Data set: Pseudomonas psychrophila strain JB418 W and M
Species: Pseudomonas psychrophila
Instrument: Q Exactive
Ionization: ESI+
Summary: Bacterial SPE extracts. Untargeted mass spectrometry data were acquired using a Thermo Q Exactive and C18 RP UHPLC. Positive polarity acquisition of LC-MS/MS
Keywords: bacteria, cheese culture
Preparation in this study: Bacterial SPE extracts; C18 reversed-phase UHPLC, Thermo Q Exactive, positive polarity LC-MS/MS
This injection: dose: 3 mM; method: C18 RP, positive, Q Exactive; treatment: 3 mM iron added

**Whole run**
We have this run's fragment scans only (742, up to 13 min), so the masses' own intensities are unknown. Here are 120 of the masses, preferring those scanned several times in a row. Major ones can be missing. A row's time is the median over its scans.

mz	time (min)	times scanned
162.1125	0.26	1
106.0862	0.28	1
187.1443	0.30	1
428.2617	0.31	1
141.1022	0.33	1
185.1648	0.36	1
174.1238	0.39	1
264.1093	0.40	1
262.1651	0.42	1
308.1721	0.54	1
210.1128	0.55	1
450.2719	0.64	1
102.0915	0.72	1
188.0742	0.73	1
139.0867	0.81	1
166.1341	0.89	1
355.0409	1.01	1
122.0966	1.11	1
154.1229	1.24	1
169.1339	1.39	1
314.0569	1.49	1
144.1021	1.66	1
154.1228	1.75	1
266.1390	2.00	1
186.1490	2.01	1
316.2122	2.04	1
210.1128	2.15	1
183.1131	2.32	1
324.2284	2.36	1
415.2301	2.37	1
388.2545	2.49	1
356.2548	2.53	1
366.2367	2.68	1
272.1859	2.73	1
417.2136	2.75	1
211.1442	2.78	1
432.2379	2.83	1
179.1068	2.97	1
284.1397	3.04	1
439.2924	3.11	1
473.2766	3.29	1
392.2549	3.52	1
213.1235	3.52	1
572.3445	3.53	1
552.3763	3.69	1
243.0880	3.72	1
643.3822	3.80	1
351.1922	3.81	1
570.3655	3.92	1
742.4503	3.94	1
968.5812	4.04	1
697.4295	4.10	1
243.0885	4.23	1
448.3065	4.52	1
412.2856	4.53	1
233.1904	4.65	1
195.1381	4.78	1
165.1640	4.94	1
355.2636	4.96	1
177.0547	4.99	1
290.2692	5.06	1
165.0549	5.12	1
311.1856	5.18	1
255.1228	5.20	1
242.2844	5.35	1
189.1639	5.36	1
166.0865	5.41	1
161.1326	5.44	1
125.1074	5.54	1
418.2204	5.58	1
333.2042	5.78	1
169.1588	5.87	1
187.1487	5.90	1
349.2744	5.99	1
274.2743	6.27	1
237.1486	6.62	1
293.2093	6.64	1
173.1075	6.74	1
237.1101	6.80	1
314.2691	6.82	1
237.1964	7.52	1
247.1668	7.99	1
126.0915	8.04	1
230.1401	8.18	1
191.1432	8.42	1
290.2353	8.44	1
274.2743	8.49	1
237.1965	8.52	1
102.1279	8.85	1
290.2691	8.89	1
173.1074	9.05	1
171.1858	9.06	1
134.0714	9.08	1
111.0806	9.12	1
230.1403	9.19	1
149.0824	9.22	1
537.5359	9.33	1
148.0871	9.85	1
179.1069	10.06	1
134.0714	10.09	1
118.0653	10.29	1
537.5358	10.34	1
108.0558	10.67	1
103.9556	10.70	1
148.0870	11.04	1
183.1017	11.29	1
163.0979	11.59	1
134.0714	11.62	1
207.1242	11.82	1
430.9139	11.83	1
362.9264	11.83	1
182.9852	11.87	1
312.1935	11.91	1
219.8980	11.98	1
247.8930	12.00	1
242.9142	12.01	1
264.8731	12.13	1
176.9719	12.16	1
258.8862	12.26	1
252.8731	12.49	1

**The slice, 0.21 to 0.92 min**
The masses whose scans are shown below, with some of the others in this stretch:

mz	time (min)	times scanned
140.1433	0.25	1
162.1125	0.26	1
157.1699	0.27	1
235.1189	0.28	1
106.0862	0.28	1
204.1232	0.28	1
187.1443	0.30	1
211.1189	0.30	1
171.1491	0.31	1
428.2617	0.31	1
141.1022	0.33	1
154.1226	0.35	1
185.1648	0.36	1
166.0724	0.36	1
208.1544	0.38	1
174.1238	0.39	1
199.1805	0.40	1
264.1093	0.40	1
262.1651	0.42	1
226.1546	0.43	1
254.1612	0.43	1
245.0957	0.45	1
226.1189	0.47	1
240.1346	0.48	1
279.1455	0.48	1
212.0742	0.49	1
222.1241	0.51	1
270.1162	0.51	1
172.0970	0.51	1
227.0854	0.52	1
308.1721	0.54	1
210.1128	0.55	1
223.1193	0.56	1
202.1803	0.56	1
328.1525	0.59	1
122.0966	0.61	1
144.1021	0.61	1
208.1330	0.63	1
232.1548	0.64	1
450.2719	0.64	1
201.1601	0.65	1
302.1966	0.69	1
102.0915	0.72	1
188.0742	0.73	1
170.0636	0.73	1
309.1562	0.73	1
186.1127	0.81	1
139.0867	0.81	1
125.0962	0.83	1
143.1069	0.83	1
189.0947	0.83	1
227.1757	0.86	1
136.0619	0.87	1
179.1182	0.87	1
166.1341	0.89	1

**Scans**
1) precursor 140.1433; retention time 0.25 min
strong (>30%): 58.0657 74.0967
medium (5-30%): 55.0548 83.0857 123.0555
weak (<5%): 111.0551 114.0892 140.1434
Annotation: Best ion formula, uncertain: C9H18N+.
Annotated peaks:
- 140.1434 = C9H18N+ precursor
- 83.0857 = C6H11+ (loss of C3H7N)
- 74.0967 = C4H12N+ (loss of C5H6)
- 58.0657 = C3H8N+ (loss of C6H10)
- 55.0548 = C4H7+ (loss of C5H11N)

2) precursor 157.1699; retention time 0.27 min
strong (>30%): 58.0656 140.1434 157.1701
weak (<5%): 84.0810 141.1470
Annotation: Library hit: 4-Amino-2,2,6,6-tetramethylpyridine; C9H20N2; [M+H]+; CC1(C)CC(N)CC(C)(C)N1. Class: Organoheterocyclic compounds > Piperidines.
Annotated peaks:
- 157.1701 = C9H21N2+ precursor
- 140.1434 = C9H18N+ (loss of NH3)
- 84.0810 = C5H10N+ tetrahydropyridinium (piperidine type)
- 58.0656 = C3H8N+ (loss of C6H13N)

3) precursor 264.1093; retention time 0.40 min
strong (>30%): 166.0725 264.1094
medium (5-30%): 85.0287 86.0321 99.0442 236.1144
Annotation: C11H14N5O3+; most likely C11H13N5O3 as [M+H]+. No structure assigned.
Annotated peaks:
- 264.1094 = C11H14N5O3+ precursor
- 236.1144 = C10H14N5O2+ (loss of CO)
- 166.0725 = C6H8N5O+ (loss of C5H6O2)
- 99.0442 = C5H7O2+
- 85.0287 = C4H5O2+

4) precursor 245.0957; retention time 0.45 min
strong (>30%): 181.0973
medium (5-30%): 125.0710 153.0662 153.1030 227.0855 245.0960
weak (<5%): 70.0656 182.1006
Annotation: C10H17N2O3S+; most likely C10H16N2O3S as [M+H]+. No structure assigned. Likely class: Carboxylic acids and derivatives.
Annotated peaks:
- 245.0960 = C10H17N2O3S+ precursor
- 227.0855 = C10H15N2O2S+ (loss of H2O)
- 181.0973 = C9H13N2O2+ (loss of CH4OS)
- 153.1030 = C8H13N2O+ (loss of C2H4O2S)
- 153.0662 = C7H9N2O2+ (loss of C3H8OS)
- 125.0710 = C6H9N2O+
Chance of each structure for C10H16N2O3S [M+H]+:
- Cyclo(L-Pro-OMet), C[S+]([O-])CCC1NC(=O)C2CCCN2C1=O 0.56
- none of these 0.44

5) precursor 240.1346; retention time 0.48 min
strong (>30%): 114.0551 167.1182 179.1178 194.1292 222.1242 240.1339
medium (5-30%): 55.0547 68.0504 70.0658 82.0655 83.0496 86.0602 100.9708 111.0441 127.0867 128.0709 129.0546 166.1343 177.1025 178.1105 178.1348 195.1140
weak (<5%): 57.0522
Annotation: C11H18N3O3+; most likely C11H17N3O3 as [M+H]+. No structure assigned.
Annotated peaks:
- 240.1339 = C11H18N3O3+ precursor
- 222.1242 = C11H16N3O2+ (loss of H2O)
- 194.1292 = C10H16N3O+ (loss of CH2O2)
- 179.1178 = C10H15N2O+ (loss of CH3NO2)
- 178.1348 = C10H16N3+ (loss of CH2O3)
- 178.1105 = C10H14N2O+•
- 177.1025 = C10H13N2O+ (loss of CH5NO2)
- 167.1182 = C9H15N2O+ (loss of C2H3NO2)
- 166.1343 = C9H16N3+ (loss of C2H2O3)
- 129.0546 = C6H9O3+
- 128.0709 = C6H10NO2+
- 127.0867 = C6H11N2O+
- 114.0551 = C5H8NO2+
- 111.0441 = C6H7O2+
- 86.0602 = C4H8NO+
- 83.0496 = C5H7O+
- 82.0655 = C5H8N+
- 70.0658 = C4H8N+
- 68.0504 = C4H6N+
- 55.0547 = C4H7+
Chance of each structure for C11H17N3O3 [M+H]+:
- C=C1CC(C(=O)NC(C(=O)O)C(C)C)NC1=N 0.19
- none of these 0.81

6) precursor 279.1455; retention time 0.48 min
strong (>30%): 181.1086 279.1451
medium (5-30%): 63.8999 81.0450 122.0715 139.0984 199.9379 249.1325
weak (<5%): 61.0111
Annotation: Formula candidates: C13H19N4O3+, score 0.69. If right, neutral C13H18N4O3, [M+H]+. If C13H19N4O3+: peaks explained: 181.1086 C8H13N4O+, 139.0984 C6H11N4+, 122.0715 C6H8N3+, 81.0450 C4H5N2+.

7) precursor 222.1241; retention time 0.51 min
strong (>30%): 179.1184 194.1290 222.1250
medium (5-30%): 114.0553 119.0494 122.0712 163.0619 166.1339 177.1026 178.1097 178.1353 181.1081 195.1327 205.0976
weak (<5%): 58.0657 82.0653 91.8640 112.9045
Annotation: Comes out with scan 5, and the two masses fit one molecule, C11H17N3O3, as [M+H]+ there and [M+H-H2O]+ here. That would make the ion C11H16N3O2+.
Annotated peaks:
- 222.1250 = C11H16N3O2+ precursor
- 205.0976 = C11H13N2O2+ (loss of NH3)
- 194.1290 = C10H16N3O+ (loss of CO)
- 179.1184 = C10H15N2O+ (loss of HNCO)
- 178.1097 = C10H14N2O+•
- 177.1026 = C10H13N2O+ (loss of CH3NO)
- 166.1339 = C9H16N3+ (loss of C2O2)
- 122.0712 = C6H8N3+
- 119.0494 = C8H7O+
- 114.0553 = C5H8NO2+
- 82.0653 = C5H8N+
- 58.0657 = C3H8N+

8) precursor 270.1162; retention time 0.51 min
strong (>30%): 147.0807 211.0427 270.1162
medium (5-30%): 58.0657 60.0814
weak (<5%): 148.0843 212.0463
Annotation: The ion is C13H20NO3S+.
Annotated peaks:
- 270.1162 = C13H20NO3S+ precursor
- 211.0427 = C10H11O3S+ (loss of C3H9N)
- 147.0807 = C10H11O+
- 60.0814 = C3H10N+
- 58.0657 = C3H8N+

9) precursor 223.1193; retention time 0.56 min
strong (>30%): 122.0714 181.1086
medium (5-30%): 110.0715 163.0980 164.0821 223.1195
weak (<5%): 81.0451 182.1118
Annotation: C10H15N4O2+; most likely C10H14N4O2 as [M+H]+. No structure assigned.
Annotated peaks:
- 223.1195 = C10H15N4O2+ precursor
- 181.1086 = C8H13N4O+ (loss of C2H2O)
- 164.0821 = C8H10N3O+ (loss of C2H5NO)
- 163.0980 = C8H11N4+ (loss of C2H4O2)
- 122.0714 = C6H8N3+
- 110.0715 = C5H8N3+
Chance of each structure for C10H14N4O2 [M+H]+:
- N-[(4-acetamido-2-methylpyrimidin-5-yl)methyl]acetamide, CC(=O)NCc1cnc(C)nc1NC(C)=O 0.16
- none of these 0.84

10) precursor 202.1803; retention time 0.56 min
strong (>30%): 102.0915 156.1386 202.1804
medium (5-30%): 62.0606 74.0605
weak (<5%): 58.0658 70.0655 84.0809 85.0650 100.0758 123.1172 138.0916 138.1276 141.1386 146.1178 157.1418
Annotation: C11H24NO2+; most likely C11H23NO2 as [M+H]+. No structure assigned.
Annotated peaks:
- 202.1804 = C11H24NO2+ precursor
- 156.1386 = C9H18NO+ (loss of C2H6O)
- 123.1172 = C9H15+
- 102.0915 = C5H12NO+
- 100.0758 = C5H10NO+
- 85.0650 = C5H9O+
- 84.0809 = C5H10N+
- 74.0605 = C3H8NO+
- 62.0606 = C2H8NO+
Chance of each structure for C11H23NO2 [M+H]+:
- 4-Hydroxy-1-(2-hydroxyethyl)-2,2,6,6-tetramethylpiperidine, CC1(C)CC(O)CC(C)(C)N1CCO 0.12
- none of these 0.88

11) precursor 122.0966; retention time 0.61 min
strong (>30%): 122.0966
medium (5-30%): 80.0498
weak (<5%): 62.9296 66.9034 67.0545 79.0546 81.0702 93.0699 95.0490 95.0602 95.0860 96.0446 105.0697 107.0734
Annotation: The ion is C8H12N+.
Annotated peaks:
- 122.0966 = C8H12N+ precursor
- 107.0734 = C7H9N+•
- 105.0697 = C8H9+ (loss of NH3)
- 95.0860 = C7H11+ (loss of HCN)
- 93.0699 = C7H9+ (loss of CH3N)
- 81.0702 = C6H9+ (loss of C2H3N)
- 80.0498 = C5H6N+ (loss of C3H6)
- 79.0546 = C6H7+ (loss of C2H5N)
- 67.0545 = C5H7+ (loss of C3H5N)

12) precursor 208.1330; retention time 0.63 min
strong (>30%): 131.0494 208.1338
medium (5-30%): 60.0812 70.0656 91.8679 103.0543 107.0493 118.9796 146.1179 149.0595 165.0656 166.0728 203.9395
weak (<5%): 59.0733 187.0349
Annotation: The ion is C12H18NO2+.
Annotated peaks:
- 208.1338 = C12H18NO2+ precursor
- 149.0595 = C9H9O2+ (loss of C3H9N)
- 131.0494 = C9H7O+
- 107.0493 = C7H7O+
- 103.0543 = C8H7+
- 70.0656 = C4H8N+
- 60.0812 = C3H10N+
Chance of each structure for C12H17NO2 [M+H]+:
- Phenylalanine betaine, C[N+](C)(C)C(Cc1ccccc1)C(=O)[O-] 0.17
- none of these 0.83

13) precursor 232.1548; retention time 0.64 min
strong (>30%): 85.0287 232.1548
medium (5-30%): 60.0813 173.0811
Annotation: [M]+ of CAR 4:0, C11H22NO4; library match, given at the level the spectrum supports. Belongs to acylcarnitine.
Annotated peaks:
- 232.1548 = C11H22NO4+ precursor
- 173.0811 = C8H13O4+ (loss of C3H9N)
- 85.0287 = C4H5O2+
- 60.0813 = C3H10N+

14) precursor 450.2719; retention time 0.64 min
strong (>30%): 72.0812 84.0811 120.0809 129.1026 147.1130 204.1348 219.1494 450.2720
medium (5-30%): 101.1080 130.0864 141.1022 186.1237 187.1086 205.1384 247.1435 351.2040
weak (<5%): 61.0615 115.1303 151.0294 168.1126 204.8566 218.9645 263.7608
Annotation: C22H36N5O5+; most likely C22H35N5O5 as [M+H]+. No structure assigned. Likely class: Polypeptides.
Annotated peaks:
- 450.2720 = C22H36N5O5+ precursor
- 247.1435 = C14H19N2O2+
- 219.1494 = C13H19N2O+
- 204.1348 = C8H18N3O3+
- 187.1086 = C8H15N2O3+
- 186.1237 = C8H16N3O2+
- 168.1126 = C8H14N3O+
- 147.1130 = C6H15N2O2+
- 141.1022 = C7H13N2O+
- 130.0864 = C6H12NO2+
- 129.1026 = C6H13N2O+
- 120.0809 = C8H10N+
- 101.1080 = C5H13N2+
- 84.0811 = C5H10N+
- 72.0812 = C4H10N+
Chance of each structure for C22H35N5O5 [M+H]+:
- CC(C)C(N)C(=O)NC(Cc1ccccc1)C(=O)NCC(=O)NC(CCCCN)C(=O)O (in silico) 0.22
- none of these 0.78

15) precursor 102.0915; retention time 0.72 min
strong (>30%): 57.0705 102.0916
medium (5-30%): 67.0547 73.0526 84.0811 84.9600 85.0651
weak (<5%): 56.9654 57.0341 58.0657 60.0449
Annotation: The ion is C5H12NO+. May be an in-source fragment.
Annotated peaks:
- 102.0916 = C5H12NO+ precursor
- 85.0651 = C5H9O+ (loss of NH3)
- 84.0811 = C5H10N+ (loss of H2O)
- 67.0547 = C5H7+ (loss of H2O + NH3)
- 57.0705 = C4H9+ (loss of CH3NO)
- 57.0341 = C3H5O+ (loss of C2H7N)

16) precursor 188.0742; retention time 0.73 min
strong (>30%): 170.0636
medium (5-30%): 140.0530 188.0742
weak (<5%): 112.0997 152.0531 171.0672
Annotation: C8H14NO2S+; most likely C8H13NO2S as [M+H]+. No structure assigned. Likely class: Azoles.
Annotated peaks:
- 188.0742 = C8H14NO2S+ precursor
- 170.0636 = C8H12NOS+ (loss of H2O)
- 152.0531 = C8H10NS+ (loss of 2 H2O)
- 140.0530 = C7H10NS+ (loss of CH4O2)

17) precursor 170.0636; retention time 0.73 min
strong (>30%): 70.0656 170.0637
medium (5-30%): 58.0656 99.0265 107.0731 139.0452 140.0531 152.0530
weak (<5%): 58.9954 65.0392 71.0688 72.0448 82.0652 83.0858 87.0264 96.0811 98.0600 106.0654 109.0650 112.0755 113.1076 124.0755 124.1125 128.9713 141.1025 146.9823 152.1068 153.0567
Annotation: Comes out with scan 16, and the two masses fit one molecule, C8H13NO2S, as [M+H]+ there and [M+H-H2O]+ here. The ion is then C8H12NOS+.
Annotated peaks:
- 170.0637 = C8H12NOS+ precursor
- 152.0530 = C8H10NS+ (loss of H2O)
- 140.0531 = C7H10NS+ (loss of CH2O)
- 139.0452 = C7H9NS+•
- 112.0755 = C6H10NO+ (loss of C2H2S)
- 109.0650 = C7H9O+ (loss of CH3NS)
- 107.0731 = C7H9N+•
- 106.0654 = C7H8N+ (loss of CH4OS)
- 99.0265 = C5H7S+ (loss of C3H5NO)
- 98.0600 = C5H8NO+ (loss of C3H4S)
- 96.0811 = C6H10N+ (loss of C2H2OS)
- 87.0264 = C4H7S+ (loss of C4H5NO)
- 83.0858 = C6H11+ (loss of C2HNOS)
- 72.0448 = C3H6NO+ (loss of C5H6S)
- 70.0656 = C4H8N+ (loss of C4H4OS)
- 65.0392 = C5H5+
- 58.9954 = C2H3S+
- 58.0656 = C3H8N+

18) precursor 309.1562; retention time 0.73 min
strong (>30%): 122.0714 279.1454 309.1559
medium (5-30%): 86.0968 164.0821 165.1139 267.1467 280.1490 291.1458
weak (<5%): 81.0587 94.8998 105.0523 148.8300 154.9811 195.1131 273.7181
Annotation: Best ion formula, uncertain: C14H21N4O4+.
Annotated peaks:
- 309.1559 = C14H21N4O4+ precursor
- 291.1458 = C14H19N4O3+ (loss of H2O)
- 279.1454 = C13H19N4O3+ (loss of CH2O)
- 195.1131 = C10H15N2O2+
- 165.1139 = C8H13N4+
- 164.0821 = C8H10N3O+
- 122.0714 = C6H8N3+
- 86.0968 = C5H12N+

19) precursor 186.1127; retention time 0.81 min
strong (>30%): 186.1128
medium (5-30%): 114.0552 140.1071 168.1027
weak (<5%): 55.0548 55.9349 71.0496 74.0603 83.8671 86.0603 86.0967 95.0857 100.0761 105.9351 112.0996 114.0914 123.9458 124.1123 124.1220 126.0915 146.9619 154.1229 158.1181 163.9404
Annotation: C9H16NO3+; most likely C9H15NO3 as [M+H]+. No structure assigned.
Annotated peaks:
- 186.1128 = C9H16NO3+ precursor
- 168.1027 = C9H14NO2+ (loss of H2O)
- 158.1181 = C8H16NO2+ (loss of CO)
- 140.1071 = C8H14NO+ (loss of CH2O2)
- 126.0915 = C7H12NO+ (loss of C2H4O2)
- 124.1123 = C8H14N+ (loss of CH2O3)
- 114.0914 = C6H12NO+ (loss of C3H4O2)
- 114.0552 = C5H8NO2+ (loss of C4H8O)
- 100.0761 = C5H10NO+ (loss of C4H6O2)
- 95.0857 = C7H11+ (loss of C2H5NO3)
- 86.0967 = C5H12N+
- 86.0603 = C4H8NO+
- 74.0603 = C3H8NO+
- 71.0496 = C4H7O+
- 55.0548 = C4H7+

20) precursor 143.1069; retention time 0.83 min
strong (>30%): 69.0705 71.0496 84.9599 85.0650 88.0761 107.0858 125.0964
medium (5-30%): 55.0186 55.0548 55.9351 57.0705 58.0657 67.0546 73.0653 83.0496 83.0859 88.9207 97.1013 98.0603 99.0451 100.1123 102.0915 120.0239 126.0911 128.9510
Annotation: C8H15O2+; most likely C8H14O2 as [M+H]+. No structure assigned.
Annotated peaks:
- 125.0964 = C8H13O+ (loss of H2O)
- 107.0858 = C8H11+ (loss of 2 H2O)
- 99.0451 = C5H7O2+ (loss of C3H8)
- 97.1013 = C7H13+ (loss of CH2O2)
- 85.0650 = C5H9O+ (loss of C3H6O)
- 83.0859 = C6H11+ (loss of C2H4O2)
- 83.0496 = C5H7O+ (loss of C3H8O)
- 73.0653 = C4H9O+ (loss of C4H6O)
- 71.0496 = C4H7O+ (loss of C4H8O)
- 69.0705 = C5H9+ (loss of C3H6O2)
- 67.0546 = C5H7+ (loss of C3H8O2)
- 57.0705 = C4H9+ (loss of C4H6O2)
- 55.0548 = C4H7+ (loss of C4H8O2)
- 55.0186 = C3H3O+ (loss of C5H12O)

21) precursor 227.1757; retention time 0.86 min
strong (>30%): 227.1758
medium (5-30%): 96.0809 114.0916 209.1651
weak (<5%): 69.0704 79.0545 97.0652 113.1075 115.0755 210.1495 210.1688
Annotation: The ion is C12H23N2O2+.
Annotated peaks:
- 227.1758 = C12H23N2O2+ precursor
- 209.1651 = C12H21N2O+ (loss of H2O)
- 115.0755 = C6H11O2+
- 114.0916 = C6H12NO+
- 113.1075 = C6H13N2+
- 97.0652 = C6H9O+
- 96.0809 = C6H10N+
- 79.0545 = C6H7+
- 69.0704 = C5H9+

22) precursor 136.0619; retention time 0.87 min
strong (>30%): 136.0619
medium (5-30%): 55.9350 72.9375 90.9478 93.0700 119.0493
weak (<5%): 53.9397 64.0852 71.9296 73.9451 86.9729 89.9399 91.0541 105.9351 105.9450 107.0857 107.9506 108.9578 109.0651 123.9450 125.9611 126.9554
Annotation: Best ion formula, uncertain: C5H6N5+.

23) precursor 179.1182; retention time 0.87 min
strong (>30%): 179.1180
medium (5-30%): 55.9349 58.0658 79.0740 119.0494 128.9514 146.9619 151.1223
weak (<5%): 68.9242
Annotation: Best ion formula, uncertain: C10H15N2O+. May be an in-source fragment.

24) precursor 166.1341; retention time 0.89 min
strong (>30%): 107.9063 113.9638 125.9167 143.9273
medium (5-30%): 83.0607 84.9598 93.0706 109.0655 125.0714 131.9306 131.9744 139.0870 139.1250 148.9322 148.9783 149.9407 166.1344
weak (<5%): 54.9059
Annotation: By mass alone: 83.0607 C4H7N2+.

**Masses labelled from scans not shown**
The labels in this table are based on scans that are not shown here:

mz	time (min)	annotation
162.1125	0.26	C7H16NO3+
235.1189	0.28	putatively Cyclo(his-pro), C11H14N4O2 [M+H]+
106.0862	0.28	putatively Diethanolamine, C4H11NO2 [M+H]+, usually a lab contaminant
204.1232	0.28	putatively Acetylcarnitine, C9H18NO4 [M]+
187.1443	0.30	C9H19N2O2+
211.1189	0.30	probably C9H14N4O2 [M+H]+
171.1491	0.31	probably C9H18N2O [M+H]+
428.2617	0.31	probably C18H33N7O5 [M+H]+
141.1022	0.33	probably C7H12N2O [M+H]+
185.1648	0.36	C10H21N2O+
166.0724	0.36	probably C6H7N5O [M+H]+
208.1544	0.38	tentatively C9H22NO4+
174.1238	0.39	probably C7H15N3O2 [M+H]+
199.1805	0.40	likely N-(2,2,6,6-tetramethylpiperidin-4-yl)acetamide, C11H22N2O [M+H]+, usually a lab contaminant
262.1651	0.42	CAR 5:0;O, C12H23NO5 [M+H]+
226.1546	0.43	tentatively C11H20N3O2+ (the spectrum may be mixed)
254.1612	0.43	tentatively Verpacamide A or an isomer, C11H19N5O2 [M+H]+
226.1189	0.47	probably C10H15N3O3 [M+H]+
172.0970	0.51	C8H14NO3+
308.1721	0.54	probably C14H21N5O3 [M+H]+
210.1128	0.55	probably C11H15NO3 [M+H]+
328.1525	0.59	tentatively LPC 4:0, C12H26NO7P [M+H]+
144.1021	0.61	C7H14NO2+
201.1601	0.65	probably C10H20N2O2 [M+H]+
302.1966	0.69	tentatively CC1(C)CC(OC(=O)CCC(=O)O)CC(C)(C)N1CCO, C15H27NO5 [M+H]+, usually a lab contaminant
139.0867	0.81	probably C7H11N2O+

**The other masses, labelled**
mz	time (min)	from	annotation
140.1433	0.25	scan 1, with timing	probably [M+H-NH3]+ of the molecule that gives 157.1699 (putatively 4-Amino-2,2,6,6-tetramethylpyridine), usually a lab contaminant
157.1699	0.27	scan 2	putatively 4-Amino-2,2,6,6-tetramethylpyridine, C9H20N2 [M+H]+, usually a lab contaminant
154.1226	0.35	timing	probably [M+H-NH3]+ of the molecule that gives 171.1491 (C9H18N2O)
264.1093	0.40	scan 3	probably C11H13N5O3 [M+H]+
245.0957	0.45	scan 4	probably C10H16N2O3S [M+H]+
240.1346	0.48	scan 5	probably C11H17N3O3 [M+H]+
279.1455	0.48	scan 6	not assigned
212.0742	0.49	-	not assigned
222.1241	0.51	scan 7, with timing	probably [M+H-H2O]+ of the molecule that gives 240.1346 (C11H17N3O3)
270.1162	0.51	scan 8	C13H20NO3S+
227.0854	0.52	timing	probably [M+H-H2O]+ of the molecule that gives 245.0957 (C10H16N2O3S)
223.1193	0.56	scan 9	probably C10H14N4O2 [M+H]+
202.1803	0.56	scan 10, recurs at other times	probably C11H23NO2 [M+H]+ (perhaps background, or a peak's tail)
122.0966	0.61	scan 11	C8H12N+
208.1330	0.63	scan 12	C12H18NO2+
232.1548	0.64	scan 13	putatively CAR 4:0, C11H22NO4 [M]+
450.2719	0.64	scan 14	probably C22H35N5O5 [M+H]+
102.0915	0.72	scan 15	C5H12NO+
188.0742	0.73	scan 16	probably C8H13NO2S [M+H]+
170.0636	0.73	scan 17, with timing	probably [M+H-H2O]+ of the molecule that gives 188.0742 (C8H13NO2S)
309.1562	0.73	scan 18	tentatively C14H21N4O4+
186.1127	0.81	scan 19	probably C9H15NO3 [M+H]+
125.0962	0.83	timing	probably [M+H-H2O]+ of the molecule that gives 143.1069 (C8H14O2)
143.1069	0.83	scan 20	probably C8H14O2 [M+H]+
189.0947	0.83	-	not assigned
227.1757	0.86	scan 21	C12H23N2O2+
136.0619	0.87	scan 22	tentatively C5H6N5+
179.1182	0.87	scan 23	tentatively C10H15N2O+
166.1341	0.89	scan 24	not assigned

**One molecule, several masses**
- At 0.27 min, 2 masses probably come from one molecule, putatively 4-Amino-2,2,6,6-tetramethylpyridine (C9H20N2), usually a lab contaminant: 157.1699 [M+H]+ and 140.1433 [M+H-NH3]+.
- At 0.31 min, 2 masses probably come from one molecule, C9H18N2O: 171.1491 [M+H]+ and 154.1226 [M+H-NH3]+.
- At 0.45 min, 2 masses probably come from one molecule, C10H16N2O3S: 245.0957 [M+H]+ and 227.0854 [M+H-H2O]+.
- At 0.48 min, 2 masses probably come from one molecule, C11H17N3O3: 240.1346 [M+H]+ and 222.1241 [M+H-H2O]+.
- At 0.73 min, 2 masses probably come from one molecule, C8H13NO2S: 188.0742 [M+H]+ and 170.0636 [M+H-H2O]+.
- At 0.83 min, 2 masses probably come from one molecule, C8H14O2: 143.1069 [M+H]+ and 125.0962 [M+H-H2O]+.